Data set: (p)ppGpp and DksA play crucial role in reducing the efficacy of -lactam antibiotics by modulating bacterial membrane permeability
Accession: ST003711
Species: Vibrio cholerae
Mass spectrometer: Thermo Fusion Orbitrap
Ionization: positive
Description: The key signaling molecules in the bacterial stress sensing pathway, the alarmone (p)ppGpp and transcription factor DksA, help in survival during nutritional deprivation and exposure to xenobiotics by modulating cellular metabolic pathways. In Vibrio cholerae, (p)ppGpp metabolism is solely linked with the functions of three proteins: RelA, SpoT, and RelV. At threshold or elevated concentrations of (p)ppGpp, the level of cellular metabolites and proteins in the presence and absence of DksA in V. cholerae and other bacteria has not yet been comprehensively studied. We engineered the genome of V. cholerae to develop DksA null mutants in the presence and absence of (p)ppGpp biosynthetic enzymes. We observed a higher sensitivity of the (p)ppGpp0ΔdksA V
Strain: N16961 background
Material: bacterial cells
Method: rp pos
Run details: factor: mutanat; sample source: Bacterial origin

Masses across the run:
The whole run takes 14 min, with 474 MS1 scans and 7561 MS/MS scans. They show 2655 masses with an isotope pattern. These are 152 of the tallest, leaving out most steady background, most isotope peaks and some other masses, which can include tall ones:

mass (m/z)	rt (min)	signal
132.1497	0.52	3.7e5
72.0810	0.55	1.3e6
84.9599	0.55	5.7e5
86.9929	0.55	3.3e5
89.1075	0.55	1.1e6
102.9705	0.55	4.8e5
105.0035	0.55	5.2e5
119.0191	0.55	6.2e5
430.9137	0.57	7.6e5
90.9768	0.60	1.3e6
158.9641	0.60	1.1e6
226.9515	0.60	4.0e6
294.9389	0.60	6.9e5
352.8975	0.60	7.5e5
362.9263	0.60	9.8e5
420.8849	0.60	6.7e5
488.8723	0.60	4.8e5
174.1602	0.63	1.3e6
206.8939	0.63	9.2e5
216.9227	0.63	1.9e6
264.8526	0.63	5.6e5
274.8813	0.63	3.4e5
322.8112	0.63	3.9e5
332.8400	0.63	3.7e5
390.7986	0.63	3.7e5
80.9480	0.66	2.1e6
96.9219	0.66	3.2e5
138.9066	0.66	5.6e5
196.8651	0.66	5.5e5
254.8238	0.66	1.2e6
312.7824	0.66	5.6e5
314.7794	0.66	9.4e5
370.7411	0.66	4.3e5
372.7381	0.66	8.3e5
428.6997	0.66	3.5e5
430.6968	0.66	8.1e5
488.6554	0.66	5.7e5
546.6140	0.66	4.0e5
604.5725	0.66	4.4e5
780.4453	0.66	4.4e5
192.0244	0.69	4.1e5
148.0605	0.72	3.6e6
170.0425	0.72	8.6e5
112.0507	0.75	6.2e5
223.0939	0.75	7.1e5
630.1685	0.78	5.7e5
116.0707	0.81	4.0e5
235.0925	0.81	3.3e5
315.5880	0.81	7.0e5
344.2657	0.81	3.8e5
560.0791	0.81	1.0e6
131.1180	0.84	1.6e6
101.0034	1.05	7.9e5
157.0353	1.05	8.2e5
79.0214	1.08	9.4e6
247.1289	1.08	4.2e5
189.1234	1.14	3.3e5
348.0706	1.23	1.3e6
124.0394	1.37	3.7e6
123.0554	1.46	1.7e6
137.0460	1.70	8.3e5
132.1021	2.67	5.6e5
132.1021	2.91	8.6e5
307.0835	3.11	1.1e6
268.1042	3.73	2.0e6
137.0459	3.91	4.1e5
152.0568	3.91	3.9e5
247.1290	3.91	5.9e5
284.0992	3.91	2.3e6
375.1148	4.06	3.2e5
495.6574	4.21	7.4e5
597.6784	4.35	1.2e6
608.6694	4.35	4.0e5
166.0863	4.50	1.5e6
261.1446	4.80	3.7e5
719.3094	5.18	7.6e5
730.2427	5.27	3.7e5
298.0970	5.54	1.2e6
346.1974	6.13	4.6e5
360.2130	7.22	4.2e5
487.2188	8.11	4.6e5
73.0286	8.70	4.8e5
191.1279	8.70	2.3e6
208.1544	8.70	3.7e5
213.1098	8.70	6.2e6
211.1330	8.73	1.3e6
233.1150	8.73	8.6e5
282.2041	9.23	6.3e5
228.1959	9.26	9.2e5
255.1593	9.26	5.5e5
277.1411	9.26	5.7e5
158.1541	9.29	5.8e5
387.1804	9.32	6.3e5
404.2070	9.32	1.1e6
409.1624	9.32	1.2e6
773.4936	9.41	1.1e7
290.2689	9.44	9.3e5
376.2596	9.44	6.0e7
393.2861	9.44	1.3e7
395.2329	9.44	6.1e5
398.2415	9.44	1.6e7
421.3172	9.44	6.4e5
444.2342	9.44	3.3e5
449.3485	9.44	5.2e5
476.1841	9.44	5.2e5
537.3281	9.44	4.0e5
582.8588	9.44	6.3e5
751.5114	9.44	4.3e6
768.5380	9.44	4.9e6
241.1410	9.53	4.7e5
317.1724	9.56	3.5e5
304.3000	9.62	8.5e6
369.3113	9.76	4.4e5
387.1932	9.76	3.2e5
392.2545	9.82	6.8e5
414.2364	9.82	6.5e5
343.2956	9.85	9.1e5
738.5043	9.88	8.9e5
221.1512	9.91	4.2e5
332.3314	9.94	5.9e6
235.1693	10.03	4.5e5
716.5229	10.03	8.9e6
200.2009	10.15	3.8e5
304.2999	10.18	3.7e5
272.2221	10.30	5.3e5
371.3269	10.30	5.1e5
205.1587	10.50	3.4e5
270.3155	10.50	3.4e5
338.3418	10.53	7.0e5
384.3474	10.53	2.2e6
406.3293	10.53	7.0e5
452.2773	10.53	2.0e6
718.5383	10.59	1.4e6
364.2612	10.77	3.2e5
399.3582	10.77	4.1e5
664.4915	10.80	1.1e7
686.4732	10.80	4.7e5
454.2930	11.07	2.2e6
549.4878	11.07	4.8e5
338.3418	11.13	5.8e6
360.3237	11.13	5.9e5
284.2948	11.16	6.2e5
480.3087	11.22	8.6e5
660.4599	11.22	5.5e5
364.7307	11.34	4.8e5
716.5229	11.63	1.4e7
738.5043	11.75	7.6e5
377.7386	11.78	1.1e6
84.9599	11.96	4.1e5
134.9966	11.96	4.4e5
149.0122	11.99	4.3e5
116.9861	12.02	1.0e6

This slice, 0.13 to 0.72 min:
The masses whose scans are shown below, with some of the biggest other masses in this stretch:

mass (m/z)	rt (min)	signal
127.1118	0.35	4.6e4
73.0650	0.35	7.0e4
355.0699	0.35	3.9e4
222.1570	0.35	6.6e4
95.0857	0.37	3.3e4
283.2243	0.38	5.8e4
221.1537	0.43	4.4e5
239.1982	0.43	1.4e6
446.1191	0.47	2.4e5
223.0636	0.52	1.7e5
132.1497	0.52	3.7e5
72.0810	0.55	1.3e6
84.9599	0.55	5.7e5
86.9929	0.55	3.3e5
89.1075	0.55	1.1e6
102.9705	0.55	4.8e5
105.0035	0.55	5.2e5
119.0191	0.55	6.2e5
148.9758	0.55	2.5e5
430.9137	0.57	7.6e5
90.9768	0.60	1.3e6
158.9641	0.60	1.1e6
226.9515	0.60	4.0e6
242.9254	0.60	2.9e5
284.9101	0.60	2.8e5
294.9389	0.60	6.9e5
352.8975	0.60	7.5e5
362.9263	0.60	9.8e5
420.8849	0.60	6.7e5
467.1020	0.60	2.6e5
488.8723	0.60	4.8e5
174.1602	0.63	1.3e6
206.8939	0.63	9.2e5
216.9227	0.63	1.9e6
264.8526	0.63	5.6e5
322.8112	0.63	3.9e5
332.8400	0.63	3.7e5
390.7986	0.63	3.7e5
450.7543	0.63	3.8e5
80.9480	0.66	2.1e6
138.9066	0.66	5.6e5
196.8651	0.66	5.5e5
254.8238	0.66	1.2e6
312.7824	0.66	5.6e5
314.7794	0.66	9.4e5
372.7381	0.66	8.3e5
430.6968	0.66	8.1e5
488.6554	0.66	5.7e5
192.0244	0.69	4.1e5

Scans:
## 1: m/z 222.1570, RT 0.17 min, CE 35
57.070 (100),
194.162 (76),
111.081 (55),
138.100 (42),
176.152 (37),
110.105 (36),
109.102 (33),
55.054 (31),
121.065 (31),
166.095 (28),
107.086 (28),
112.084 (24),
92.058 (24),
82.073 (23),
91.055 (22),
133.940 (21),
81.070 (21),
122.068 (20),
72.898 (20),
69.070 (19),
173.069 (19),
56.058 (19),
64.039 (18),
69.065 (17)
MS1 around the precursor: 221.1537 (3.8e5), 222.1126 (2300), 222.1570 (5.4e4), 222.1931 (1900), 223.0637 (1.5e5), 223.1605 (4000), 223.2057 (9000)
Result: Composition C14H21O2+; not identified further. The selected precursor is its M+1 isotope peak.

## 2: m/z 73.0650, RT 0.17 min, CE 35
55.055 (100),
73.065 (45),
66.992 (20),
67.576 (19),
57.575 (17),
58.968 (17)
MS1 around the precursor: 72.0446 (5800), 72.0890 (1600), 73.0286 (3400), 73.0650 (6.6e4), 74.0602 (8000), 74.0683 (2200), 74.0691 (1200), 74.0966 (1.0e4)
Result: Composition C4H9O+; not identified further. Confidence 1.00.
Structure candidates for C4H8O [M+H]+, most likely first: 2-methylpropanal, CC(C)C=O (0.35); Butanone, CCC(C)=O (0.12); Butanal, CCCC=O (0.08); not listed (0.45)
Assigned peaks: m/z 73.065 C4H9O+ precursor; m/z 55.055 C4H7+ loss of H2O

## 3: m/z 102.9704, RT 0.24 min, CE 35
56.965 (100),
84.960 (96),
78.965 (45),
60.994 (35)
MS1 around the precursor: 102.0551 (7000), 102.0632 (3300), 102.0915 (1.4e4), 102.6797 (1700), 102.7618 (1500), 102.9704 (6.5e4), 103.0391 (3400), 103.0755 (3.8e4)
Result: Reads as inorganic or metal-containing ion. Confidence 0.65.

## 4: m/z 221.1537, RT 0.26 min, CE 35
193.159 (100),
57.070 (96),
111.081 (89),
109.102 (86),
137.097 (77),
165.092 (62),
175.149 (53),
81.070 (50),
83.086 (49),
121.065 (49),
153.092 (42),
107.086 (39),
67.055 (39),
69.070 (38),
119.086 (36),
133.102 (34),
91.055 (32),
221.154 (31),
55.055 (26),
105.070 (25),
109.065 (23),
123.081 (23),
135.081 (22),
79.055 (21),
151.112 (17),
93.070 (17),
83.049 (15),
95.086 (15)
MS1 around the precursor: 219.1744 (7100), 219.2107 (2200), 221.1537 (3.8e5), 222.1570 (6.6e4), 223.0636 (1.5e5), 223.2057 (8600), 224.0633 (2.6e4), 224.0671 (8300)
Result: Composition C14H21O2+; not identified further. Confidence 1.00.
Assigned peaks: m/z 221.154 C14H21O2+ precursor; m/z 193.159 C13H21O+ loss of CO; m/z 175.149 C13H19+ loss of CH2O2; m/z 165.092 C10H13O2+ loss of C4H8; m/z 153.092 C9H13O2+ loss of C5H8; m/z 151.112 C10H15O+ loss of C4H6O; m/z 137.097 C9H13O+ loss of C5H8O; m/z 135.081 C9H11O+ loss of C5H10O; m/z 133.102 C10H13+ loss of C4H8O2; m/z 123.081 C8H11O+ loss of C6H10O; m/z 121.065 C8H9O+; m/z 119.086 C9H11+; m/z 111.081 C7H11O+; m/z 109.102 C8H13+; m/z 109.065 C7H9O+; m/z 107.086 C8H11+; m/z 105.070 C8H9+; m/z 95.086 C7H11+; m/z 93.070 C7H9+; m/z 91.055 C7H7+; m/z 83.086 C6H11+; m/z 83.049 C5H7O+; m/z 81.070 C6H9+; m/z 79.055 C6H7+; m/z 69.070 C5H9+; m/z 67.055 C5H7+; m/z 57.070 C4H9+; m/z 55.055 C4H7+

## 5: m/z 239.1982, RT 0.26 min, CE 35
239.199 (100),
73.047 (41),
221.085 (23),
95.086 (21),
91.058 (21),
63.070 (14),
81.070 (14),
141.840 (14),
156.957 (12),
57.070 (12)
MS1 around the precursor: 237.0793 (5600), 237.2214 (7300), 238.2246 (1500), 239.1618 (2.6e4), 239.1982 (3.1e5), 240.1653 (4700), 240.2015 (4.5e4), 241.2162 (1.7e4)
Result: Reads as siloxane background ion. Confidence 0.95.

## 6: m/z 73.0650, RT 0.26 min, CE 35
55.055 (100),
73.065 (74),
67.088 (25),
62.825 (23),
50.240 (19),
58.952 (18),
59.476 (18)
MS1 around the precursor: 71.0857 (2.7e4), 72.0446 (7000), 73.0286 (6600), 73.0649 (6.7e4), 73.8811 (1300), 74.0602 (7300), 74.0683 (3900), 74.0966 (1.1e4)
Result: Composition C4H9O+; not identified further.

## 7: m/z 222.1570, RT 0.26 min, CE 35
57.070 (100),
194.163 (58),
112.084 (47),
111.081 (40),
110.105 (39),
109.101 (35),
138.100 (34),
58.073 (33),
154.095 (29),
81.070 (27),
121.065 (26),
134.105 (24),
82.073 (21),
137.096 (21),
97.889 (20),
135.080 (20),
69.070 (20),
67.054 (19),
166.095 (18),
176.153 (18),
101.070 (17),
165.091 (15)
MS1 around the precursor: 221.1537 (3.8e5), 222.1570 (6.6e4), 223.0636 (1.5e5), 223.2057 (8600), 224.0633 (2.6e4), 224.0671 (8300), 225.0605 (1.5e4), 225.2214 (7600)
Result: Composition C14H21O2+; not identified further. The selected precursor is its M+1 isotope peak.

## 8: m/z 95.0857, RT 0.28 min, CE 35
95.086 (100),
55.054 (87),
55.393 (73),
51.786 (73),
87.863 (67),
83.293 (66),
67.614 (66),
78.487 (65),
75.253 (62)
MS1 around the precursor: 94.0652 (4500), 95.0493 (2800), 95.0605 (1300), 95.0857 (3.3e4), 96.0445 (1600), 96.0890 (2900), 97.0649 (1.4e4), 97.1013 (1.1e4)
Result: Ion formula probably C7H11+. A better scan would help confirm this. Some main peaks are unassigned, so the spectrum may be mixed.

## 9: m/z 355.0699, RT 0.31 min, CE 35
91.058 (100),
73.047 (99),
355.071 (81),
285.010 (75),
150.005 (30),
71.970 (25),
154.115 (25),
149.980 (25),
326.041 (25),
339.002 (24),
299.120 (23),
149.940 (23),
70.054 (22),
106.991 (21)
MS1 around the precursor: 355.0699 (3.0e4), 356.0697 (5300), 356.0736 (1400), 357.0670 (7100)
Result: Reads as siloxane background ion. A better scan would help confirm this. Confidence 0.93.

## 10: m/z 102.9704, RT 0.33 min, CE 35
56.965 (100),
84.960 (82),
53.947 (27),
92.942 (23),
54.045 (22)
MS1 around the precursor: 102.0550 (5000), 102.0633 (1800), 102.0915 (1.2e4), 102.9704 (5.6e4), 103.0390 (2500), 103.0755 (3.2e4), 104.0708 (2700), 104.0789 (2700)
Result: Reads as inorganic or metal-containing ion. Confidence 0.65.

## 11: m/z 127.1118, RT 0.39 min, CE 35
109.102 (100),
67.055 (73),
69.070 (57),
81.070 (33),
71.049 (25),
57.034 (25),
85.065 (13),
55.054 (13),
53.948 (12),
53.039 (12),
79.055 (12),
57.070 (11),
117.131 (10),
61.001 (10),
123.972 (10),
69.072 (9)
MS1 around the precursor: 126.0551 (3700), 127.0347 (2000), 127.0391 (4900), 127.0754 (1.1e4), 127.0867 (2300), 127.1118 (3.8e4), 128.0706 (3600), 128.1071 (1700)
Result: Likely formula C8H14O ([M+H]+, ion C8H15O+). Confidence 0.91.
Assigned peaks: m/z 109.102 C8H13+ loss of H2O; m/z 85.065 C5H9O+ loss of C3H6; m/z 81.070 C6H9+ loss of C2H6O; m/z 79.055 C6H7+; m/z 71.049 C4H7O+ loss of C4H8; m/z 69.070 C5H9+ loss of C3H6O; m/z 67.055 C5H7+ loss of C3H8O; m/z 57.070 C4H9+ loss of C4H6O; m/z 57.034 C3H5O+ loss of C5H10; m/z 55.054 C4H7+ loss of C4H8O; m/z 53.039 C4H5+ loss of C4H10O

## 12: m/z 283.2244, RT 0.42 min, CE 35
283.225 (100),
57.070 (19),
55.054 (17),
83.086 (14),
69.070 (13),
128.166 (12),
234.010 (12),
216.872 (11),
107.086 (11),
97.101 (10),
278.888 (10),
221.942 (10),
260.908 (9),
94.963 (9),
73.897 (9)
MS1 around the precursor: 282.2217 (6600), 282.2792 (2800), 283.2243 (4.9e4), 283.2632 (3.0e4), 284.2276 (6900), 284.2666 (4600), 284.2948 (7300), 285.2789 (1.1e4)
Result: Likely formula C15H32O3 ([M+Na]+, ion C15H32NaO3+). Confidence 0.90. Class: Organooxygen compounds. Another ion of the same compound would help confirm this.
Assigned peaks: m/z 283.225 C15H32NaO3+ precursor; m/z 107.086 C8H11+; m/z 97.101 C7H13+; m/z 83.086 C6H11+; m/z 69.070 C5H9+; m/z 57.070 C4H9+; m/z 55.054 C4H7+

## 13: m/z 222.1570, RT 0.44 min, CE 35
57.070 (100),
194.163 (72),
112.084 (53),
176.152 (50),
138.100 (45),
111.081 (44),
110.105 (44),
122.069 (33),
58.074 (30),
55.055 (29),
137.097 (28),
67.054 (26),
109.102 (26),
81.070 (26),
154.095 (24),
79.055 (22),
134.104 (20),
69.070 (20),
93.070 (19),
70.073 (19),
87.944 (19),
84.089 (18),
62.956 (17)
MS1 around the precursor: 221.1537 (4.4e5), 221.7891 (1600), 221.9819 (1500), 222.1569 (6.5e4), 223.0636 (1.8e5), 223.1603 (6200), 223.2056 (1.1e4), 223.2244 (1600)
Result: Composition C14H21O2+; not identified further. The selected precursor is its M+1 isotope peak.

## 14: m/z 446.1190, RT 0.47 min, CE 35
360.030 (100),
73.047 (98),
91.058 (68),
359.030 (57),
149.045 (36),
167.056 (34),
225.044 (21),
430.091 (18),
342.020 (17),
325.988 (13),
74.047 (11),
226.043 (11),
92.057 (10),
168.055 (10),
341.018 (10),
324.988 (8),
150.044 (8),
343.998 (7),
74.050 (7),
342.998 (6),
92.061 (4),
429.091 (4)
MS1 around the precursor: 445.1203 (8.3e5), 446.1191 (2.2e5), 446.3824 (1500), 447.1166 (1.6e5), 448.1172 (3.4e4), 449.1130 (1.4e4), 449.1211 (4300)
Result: Reads as siloxane background ion. Confidence 0.95.

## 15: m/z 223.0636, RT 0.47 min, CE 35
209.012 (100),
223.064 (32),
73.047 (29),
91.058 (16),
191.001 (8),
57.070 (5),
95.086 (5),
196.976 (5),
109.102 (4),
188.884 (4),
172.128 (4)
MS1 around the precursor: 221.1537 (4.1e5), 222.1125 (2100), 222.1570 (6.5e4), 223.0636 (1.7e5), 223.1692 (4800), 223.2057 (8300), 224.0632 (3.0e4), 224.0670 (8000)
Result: Reads as metal adduct ion. Confidence 0.55.

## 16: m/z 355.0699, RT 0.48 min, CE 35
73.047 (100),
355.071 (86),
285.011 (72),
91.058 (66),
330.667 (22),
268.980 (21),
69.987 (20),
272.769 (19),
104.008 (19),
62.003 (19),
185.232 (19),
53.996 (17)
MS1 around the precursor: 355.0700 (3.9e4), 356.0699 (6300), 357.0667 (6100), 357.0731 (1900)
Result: Reads as siloxane background ion. Confidence 0.95.

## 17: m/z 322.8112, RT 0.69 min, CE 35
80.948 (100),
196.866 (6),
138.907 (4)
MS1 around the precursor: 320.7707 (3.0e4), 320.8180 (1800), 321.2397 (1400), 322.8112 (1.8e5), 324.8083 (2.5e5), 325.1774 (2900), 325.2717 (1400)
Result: Reads as inorganic or metal-containing ion. Confidence 0.80.

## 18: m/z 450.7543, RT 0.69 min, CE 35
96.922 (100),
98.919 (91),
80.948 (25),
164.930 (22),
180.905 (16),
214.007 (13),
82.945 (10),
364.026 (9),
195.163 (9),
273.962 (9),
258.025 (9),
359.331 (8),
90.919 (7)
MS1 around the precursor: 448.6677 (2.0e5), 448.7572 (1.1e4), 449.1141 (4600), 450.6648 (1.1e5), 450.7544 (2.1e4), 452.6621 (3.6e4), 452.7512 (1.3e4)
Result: Reads as inorganic or metal-containing ion. Confidence 0.80. The spectrum may be mixed.

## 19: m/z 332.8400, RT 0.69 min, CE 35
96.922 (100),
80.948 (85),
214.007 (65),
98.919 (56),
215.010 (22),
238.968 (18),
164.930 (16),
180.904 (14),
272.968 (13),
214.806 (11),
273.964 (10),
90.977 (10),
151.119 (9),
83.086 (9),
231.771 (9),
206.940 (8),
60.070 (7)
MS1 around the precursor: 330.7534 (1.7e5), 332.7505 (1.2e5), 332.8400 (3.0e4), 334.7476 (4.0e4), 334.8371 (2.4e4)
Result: Reads as inorganic or metal-containing ion. Confidence 0.80. The spectrum may be mixed.

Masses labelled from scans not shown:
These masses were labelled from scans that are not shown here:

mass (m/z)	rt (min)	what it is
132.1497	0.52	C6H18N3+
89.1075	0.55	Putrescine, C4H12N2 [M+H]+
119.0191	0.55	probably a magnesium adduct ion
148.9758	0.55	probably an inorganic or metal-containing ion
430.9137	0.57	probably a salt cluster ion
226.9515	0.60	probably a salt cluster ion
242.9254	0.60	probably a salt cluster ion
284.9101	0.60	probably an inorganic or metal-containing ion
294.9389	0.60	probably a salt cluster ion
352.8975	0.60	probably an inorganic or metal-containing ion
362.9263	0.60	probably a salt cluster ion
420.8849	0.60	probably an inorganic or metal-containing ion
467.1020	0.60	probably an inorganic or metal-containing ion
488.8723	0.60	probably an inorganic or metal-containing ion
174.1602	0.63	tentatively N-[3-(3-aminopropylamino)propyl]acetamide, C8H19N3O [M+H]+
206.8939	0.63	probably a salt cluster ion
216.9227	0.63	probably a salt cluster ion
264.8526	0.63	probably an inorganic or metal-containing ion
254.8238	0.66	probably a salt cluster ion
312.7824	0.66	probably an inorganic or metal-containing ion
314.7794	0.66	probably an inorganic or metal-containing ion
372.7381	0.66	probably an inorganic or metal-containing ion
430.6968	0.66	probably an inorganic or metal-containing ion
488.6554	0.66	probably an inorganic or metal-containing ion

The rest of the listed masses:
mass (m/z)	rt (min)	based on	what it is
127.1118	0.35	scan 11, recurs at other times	probably C8H14O [M+H]+ (perhaps background, or a peak's tail)
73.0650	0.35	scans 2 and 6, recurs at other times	C4H9O+ (perhaps background, or a peak's tail)
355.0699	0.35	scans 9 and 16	probably a siloxane background ion
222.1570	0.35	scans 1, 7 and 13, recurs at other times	perhaps an isotope peak of C14H21O2+ (perhaps background, or a peak's tail)
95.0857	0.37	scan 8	tentatively C7H11+ (the spectrum may be mixed)
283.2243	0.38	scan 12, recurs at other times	probably C15H32O3 [M+Na]+ (perhaps background, or a peak's tail)
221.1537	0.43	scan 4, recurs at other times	C14H21O2+ (perhaps background, or a peak's tail)
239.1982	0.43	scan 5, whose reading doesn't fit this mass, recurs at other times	not assigned (perhaps background, or a peak's tail)
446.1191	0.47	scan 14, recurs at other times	probably a siloxane background ion (perhaps background, or a peak's tail)
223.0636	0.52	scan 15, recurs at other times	probably a metal adduct ion (perhaps background, or a peak's tail)
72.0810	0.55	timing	probably [M+H-NH3]+ of the molecule that gives 89.1075 (Putrescine)
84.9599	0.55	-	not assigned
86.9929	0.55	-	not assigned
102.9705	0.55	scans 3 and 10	probably an inorganic or metal-containing ion
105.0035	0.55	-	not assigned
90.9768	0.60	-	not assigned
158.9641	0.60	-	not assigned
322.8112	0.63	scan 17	probably an inorganic or metal-containing ion
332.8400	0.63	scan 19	probably an inorganic or metal-containing ion
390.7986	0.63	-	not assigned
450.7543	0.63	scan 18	probably an inorganic or metal-containing ion
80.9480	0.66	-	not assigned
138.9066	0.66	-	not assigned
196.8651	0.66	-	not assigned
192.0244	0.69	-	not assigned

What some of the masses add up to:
- At 0.55 min, 2 masses probably come from one molecule, Putrescine (C4H12N2): 89.1075 [M+H]+ and 72.0810 [M+H-NH3]+.